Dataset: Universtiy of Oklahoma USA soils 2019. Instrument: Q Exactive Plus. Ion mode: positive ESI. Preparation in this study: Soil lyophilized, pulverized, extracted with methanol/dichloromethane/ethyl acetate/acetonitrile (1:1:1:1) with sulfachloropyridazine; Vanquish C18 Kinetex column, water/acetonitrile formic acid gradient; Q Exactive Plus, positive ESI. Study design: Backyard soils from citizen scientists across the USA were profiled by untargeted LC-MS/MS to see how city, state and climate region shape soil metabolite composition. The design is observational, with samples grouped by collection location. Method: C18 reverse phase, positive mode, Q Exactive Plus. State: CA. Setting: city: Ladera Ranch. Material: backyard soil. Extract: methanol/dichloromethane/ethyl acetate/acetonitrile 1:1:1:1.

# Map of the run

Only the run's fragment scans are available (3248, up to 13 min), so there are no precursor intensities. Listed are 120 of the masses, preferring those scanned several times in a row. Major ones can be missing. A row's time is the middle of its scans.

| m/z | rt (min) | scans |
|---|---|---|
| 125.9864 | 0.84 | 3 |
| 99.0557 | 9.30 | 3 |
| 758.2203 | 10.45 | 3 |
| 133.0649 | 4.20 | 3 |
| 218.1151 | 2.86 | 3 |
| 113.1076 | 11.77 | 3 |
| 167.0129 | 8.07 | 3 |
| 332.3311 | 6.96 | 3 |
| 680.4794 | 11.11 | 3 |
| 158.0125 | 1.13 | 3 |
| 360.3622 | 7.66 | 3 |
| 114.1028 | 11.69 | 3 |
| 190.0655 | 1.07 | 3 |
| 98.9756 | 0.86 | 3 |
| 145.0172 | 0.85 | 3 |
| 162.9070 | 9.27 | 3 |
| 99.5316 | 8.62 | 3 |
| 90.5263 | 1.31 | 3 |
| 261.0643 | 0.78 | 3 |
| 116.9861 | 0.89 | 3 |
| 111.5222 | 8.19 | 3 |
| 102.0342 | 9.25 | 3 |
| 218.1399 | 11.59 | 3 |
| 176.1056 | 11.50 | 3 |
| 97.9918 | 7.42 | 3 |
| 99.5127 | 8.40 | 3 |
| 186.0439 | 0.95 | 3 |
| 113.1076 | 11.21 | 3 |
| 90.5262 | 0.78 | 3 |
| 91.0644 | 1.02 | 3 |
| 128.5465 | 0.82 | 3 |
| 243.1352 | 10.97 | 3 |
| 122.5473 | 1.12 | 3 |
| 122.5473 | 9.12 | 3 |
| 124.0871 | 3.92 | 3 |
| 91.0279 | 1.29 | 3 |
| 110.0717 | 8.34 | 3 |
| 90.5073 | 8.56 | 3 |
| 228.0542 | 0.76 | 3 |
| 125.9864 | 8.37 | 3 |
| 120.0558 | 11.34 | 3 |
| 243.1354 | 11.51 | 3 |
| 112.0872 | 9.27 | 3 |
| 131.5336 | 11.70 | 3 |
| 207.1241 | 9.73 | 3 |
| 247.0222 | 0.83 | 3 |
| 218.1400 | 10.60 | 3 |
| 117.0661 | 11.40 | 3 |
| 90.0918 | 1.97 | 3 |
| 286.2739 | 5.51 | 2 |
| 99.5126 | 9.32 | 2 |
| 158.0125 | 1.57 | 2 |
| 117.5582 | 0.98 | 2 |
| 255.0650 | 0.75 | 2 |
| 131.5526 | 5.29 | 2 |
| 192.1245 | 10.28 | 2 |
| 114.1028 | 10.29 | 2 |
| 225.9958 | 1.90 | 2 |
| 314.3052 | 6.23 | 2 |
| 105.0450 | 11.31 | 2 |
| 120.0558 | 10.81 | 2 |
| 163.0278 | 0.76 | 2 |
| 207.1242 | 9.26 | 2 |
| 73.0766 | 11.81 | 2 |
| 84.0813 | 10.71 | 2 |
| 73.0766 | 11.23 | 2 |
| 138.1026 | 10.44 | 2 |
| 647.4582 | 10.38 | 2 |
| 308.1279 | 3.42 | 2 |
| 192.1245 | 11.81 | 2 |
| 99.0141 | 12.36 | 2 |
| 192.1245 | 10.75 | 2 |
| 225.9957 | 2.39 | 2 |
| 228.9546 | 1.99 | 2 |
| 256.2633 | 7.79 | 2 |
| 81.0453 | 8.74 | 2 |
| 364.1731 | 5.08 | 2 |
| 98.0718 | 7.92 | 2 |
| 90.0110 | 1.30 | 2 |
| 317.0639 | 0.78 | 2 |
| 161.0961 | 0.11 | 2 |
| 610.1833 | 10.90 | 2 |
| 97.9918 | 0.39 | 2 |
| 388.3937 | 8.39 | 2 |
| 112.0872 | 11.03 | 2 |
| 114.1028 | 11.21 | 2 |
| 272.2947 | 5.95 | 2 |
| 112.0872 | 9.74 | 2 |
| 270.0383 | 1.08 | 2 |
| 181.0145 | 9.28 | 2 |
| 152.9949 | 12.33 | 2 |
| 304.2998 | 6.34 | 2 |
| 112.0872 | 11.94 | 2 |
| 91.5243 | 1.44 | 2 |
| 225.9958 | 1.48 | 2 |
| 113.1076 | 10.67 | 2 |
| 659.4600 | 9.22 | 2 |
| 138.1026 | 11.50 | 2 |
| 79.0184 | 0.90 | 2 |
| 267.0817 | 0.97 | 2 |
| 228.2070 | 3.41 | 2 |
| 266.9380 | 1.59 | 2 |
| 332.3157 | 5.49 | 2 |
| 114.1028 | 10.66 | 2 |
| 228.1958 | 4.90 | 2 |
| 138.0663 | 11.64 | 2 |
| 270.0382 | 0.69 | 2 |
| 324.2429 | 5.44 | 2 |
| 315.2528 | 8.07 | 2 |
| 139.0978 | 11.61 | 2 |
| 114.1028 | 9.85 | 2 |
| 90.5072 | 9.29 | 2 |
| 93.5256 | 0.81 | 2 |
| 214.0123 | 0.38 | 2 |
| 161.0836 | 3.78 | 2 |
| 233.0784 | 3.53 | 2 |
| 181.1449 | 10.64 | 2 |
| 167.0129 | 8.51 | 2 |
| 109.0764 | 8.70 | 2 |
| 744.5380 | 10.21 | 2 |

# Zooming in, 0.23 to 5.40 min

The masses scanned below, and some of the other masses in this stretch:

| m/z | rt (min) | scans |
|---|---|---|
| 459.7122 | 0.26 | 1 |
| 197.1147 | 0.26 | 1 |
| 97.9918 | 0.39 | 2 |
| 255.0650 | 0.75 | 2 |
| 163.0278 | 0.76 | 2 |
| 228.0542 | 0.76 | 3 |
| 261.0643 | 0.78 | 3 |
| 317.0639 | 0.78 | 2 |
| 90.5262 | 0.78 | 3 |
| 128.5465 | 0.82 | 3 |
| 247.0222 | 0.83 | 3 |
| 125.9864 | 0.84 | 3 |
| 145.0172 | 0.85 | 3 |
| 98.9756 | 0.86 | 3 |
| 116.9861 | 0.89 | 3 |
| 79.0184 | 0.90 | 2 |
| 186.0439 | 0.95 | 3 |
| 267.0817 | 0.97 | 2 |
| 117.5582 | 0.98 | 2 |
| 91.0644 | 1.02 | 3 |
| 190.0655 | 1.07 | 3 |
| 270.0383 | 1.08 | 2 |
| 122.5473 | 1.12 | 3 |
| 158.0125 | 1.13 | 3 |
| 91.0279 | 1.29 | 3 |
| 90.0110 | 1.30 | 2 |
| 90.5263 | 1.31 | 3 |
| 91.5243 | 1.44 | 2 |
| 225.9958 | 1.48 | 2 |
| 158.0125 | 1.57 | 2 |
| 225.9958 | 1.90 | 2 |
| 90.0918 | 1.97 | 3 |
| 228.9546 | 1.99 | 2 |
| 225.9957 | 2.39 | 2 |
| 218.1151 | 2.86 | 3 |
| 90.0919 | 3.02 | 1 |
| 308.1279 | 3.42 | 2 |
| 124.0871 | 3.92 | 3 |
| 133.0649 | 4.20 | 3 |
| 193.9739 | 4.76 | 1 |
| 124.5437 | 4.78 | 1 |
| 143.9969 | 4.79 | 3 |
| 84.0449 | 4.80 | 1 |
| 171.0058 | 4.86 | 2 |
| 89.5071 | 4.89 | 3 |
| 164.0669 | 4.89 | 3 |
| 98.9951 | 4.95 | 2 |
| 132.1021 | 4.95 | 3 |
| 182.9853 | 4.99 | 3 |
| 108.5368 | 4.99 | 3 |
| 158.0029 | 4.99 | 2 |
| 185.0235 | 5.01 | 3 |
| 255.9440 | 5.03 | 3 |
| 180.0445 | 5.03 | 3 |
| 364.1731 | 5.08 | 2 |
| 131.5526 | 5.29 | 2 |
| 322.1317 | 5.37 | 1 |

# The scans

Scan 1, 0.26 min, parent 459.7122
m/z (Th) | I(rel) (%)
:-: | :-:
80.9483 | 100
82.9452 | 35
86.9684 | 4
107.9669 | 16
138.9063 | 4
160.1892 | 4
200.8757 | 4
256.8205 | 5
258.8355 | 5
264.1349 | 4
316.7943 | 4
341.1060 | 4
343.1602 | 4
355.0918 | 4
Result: Likely inorganic or metal-containing ion. Confidence 0.65.

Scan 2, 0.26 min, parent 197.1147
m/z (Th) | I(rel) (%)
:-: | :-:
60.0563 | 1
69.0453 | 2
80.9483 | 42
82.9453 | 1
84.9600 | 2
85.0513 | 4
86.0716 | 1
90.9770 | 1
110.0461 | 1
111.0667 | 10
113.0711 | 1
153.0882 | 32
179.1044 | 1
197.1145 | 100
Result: Tentative composition C7H13N6O+. Confidence 0.51.
Assigned peaks:
- 69.0453 C3H5N2+ (C4H8N4O lost)
- 111.0667 C4H7N4+ (C3H6N2O lost)
- 197.1145 C7H13N6O+ precursor
Ranked candidates for C7H12N6O [M+H]+:
- 0.35 6-morpholin-4-yl-1,3,5-triazine-2,4-diamine, Nc1nc(N)nc(N2CCOCC2)n1
- 0.06 4-[(4,6-diamino-1,3,5-triazin-2-yl)amino]butanal, Nc1nc(N)nc(NCCCC=O)n1
- 0.59 none of these

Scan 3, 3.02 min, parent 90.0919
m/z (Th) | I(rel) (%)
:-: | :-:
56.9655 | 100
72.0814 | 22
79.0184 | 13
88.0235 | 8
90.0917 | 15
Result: Ion formula C4H12NO+; adduct and structure open. This scan alone may not settle the call. Much of the strong signal is not assigned to this ion.

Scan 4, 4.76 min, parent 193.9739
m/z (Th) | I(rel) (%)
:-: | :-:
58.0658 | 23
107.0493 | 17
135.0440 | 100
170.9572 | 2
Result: No formula scored well. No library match.

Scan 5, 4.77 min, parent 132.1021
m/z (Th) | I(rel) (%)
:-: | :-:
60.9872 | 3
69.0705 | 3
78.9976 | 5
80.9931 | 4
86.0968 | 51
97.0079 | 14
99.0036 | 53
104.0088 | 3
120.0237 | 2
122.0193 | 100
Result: Ion formula C6H14NO2+; adduct and structure open. Much of the strong signal is not assigned to this ion.

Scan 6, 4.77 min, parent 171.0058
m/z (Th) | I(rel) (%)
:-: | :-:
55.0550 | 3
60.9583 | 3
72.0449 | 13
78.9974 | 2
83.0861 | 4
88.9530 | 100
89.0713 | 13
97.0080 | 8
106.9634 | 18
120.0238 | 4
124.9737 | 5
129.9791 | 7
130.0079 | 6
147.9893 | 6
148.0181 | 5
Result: No formula scored well. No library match.

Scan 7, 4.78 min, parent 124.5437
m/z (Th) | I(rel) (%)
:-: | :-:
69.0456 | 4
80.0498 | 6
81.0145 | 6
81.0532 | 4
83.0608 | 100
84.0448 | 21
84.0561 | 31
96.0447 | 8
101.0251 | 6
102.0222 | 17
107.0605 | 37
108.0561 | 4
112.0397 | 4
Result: No formula scored well. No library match.

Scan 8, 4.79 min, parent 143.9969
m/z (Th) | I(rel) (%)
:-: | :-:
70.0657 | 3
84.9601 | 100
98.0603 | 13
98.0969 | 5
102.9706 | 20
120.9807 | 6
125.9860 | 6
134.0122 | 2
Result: Reads as calcium adduct ion (CaC4H5N2Na+). Confidence 0.80.

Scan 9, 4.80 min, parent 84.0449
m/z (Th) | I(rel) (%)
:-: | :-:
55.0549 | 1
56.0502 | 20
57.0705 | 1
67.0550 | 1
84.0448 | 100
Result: Likely formula C4H5NO ([M+H]+, ion C4H6NO+). Confidence 0.80.
Assigned peaks:
- 56.0502 C3H6N+ (CO lost)
- 84.0448 C4H6NO+ precursor

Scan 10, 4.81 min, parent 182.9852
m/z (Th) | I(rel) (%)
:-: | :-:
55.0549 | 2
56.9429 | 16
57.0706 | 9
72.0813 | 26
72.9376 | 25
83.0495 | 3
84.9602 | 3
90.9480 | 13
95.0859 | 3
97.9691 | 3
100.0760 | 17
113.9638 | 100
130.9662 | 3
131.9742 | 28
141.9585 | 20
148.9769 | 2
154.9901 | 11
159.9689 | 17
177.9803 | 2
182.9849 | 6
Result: Reads as iron adduct ion (FeC5H7N2O2+). Confidence 0.82.

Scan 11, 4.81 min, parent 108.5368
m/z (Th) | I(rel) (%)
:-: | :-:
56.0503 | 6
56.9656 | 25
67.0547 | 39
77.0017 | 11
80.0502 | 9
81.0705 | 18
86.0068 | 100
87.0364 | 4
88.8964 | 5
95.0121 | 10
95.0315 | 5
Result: No formula scored well. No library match.

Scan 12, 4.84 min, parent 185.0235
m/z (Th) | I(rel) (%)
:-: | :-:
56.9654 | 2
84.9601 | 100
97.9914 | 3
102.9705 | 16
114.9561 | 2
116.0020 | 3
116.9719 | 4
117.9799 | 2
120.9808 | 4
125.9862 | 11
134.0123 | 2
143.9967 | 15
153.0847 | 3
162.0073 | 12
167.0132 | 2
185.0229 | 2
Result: Reads as calcium adduct ion (CaC5H9N2O3+). Confidence 0.93.

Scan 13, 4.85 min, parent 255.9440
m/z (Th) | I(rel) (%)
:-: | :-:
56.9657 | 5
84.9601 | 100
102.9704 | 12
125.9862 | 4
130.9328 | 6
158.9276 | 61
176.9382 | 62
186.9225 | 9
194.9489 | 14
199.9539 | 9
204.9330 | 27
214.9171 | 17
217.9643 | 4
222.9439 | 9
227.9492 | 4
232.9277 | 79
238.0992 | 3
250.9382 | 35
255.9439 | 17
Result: Likely inorganic or metal-containing ion. Confidence 0.80.

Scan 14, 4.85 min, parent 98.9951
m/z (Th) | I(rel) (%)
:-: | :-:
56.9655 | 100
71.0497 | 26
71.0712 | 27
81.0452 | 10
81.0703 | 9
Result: Likely inorganic or metal-containing ion. This scan alone may not settle the call. Confidence 0.78.

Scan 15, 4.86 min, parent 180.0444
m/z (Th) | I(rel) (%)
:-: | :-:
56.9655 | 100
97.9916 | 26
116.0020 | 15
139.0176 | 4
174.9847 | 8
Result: Reads as calcium adduct ion (CaC6H10N3O+). Confidence 0.59.

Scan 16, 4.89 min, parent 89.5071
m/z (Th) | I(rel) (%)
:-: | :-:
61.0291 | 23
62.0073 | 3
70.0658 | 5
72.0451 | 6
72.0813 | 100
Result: No formula scored well. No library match.

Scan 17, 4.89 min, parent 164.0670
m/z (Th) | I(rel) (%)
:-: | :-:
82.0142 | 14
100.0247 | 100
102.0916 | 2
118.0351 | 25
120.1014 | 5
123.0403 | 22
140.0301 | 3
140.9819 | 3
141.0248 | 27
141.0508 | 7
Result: Reads as magnesium adduct ion (MgC6H10N3O+). Confidence 0.56.

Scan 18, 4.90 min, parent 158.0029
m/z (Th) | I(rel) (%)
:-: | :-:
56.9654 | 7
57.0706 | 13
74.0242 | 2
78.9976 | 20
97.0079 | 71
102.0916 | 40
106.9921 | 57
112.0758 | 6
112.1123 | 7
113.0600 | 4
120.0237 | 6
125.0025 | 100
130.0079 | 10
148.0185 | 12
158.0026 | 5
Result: Neutral losses: CO to 130.0079. No formula scored well. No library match.

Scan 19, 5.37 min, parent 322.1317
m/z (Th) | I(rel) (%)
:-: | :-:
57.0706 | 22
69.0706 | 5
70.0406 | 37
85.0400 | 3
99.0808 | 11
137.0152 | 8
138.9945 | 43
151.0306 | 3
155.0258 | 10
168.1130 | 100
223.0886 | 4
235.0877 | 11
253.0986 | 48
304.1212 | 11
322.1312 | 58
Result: Tentatively CC(C)(C)C(O)(CC(=O)c1ccc(Cl)cc1)Cn1cncn1 or a related isomer (C16H20ClN3O2, [M+H]+). Confidence 0.52.
Assigned peaks:
- 57.0706 C4H9+
- 69.0706 C5H9+
- 99.0808 C6H11O+
- 137.0152 C8H6Cl+ (C8H15N3O2 lost)
- 138.9945 C7H4ClO+ (C9H17N3O lost)
- 155.0258 C8H8ClO+ (C8H13N3O lost)
- 168.1130 C8H14N3O+ (C8H7ClO lost)
- 235.0877 C12H14ClN3+•
- 253.0986 C14H18ClO2+ (C2H3N3 lost)
- 304.1212 C16H19ClN3O+ (H2O lost)
- 322.1312 C16H21ClN3O2+ precursor
Ranked candidates for C16H20ClN3O2 [M+H]+:
- 0.39 CC(C)(C)C(O)(CC(=O)c1ccc(Cl)cc1)Cn1cncn1
- 0.61 none of these

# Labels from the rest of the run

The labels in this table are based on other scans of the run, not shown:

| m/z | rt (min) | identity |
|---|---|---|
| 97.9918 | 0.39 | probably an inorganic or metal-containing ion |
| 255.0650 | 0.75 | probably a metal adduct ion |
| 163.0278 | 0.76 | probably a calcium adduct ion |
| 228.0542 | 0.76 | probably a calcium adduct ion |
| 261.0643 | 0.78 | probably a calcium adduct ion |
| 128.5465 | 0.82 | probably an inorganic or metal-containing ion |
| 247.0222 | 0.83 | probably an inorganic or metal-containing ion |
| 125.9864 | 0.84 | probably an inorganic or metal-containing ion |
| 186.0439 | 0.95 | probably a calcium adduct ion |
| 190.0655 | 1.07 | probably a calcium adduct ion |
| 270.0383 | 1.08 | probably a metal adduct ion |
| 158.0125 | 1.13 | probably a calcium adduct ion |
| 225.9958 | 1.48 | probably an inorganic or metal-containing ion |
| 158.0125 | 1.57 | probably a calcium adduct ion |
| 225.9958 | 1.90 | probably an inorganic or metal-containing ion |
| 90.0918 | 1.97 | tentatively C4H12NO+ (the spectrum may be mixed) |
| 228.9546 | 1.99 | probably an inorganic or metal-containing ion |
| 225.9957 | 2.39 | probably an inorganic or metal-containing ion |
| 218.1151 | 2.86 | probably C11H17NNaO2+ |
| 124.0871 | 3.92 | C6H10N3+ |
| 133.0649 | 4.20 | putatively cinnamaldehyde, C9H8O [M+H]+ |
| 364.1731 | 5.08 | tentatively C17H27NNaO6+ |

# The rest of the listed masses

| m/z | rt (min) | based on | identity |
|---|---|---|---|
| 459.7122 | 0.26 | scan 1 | probably an inorganic or metal-containing ion |
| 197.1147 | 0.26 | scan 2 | tentatively C7H13N6O+ |
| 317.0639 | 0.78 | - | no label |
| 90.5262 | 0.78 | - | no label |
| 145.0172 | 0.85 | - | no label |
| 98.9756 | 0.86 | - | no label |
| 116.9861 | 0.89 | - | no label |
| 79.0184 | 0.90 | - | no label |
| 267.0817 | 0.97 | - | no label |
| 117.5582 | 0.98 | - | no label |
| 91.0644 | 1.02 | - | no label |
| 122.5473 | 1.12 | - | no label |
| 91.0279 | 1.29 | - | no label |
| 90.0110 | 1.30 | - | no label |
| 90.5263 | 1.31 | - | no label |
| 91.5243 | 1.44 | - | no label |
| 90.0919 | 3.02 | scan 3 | probably C4H12NO+ (the spectrum may be mixed) |
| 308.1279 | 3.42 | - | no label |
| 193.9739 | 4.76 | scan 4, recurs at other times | no label (perhaps background, or a peak's tail) |
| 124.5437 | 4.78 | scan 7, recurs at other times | no label (perhaps background, or a peak's tail) |
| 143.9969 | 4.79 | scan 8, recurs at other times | probably a calcium adduct ion (perhaps background, or a peak's tail) |
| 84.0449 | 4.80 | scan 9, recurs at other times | probably C4H5NO [M+H]+ (perhaps background, or a peak's tail) |
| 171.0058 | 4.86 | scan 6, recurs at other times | no label (perhaps background, or a peak's tail) |
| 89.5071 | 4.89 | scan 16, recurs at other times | no label (perhaps background, or a peak's tail) |
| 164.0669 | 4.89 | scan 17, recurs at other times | probably a magnesium adduct ion (perhaps background, or a peak's tail) |
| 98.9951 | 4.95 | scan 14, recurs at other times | probably an inorganic or metal-containing ion (perhaps background, or a peak's tail) |
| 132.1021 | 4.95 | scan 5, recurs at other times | probably C6H14NO2+ (the spectrum may be mixed) (perhaps background, or a peak's tail) |
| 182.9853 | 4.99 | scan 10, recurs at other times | probably an iron adduct ion (perhaps background, or a peak's tail) |
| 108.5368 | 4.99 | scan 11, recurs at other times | no label (perhaps background, or a peak's tail) |
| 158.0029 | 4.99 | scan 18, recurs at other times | no label (perhaps background, or a peak's tail) |
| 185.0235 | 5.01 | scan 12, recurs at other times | probably a calcium adduct ion (perhaps background, or a peak's tail) |
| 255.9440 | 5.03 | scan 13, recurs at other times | probably an inorganic or metal-containing ion (perhaps background, or a peak's tail) |
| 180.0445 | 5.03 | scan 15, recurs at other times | probably a calcium adduct ion (perhaps background, or a peak's tail) |
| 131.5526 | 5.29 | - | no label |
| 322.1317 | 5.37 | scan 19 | tentatively CC(C)(C)C(O)(CC(=O)c1ccc(Cl)cc1)Cn1cncn1 or an isomer, C16H20ClN3O2 [M+H]+ |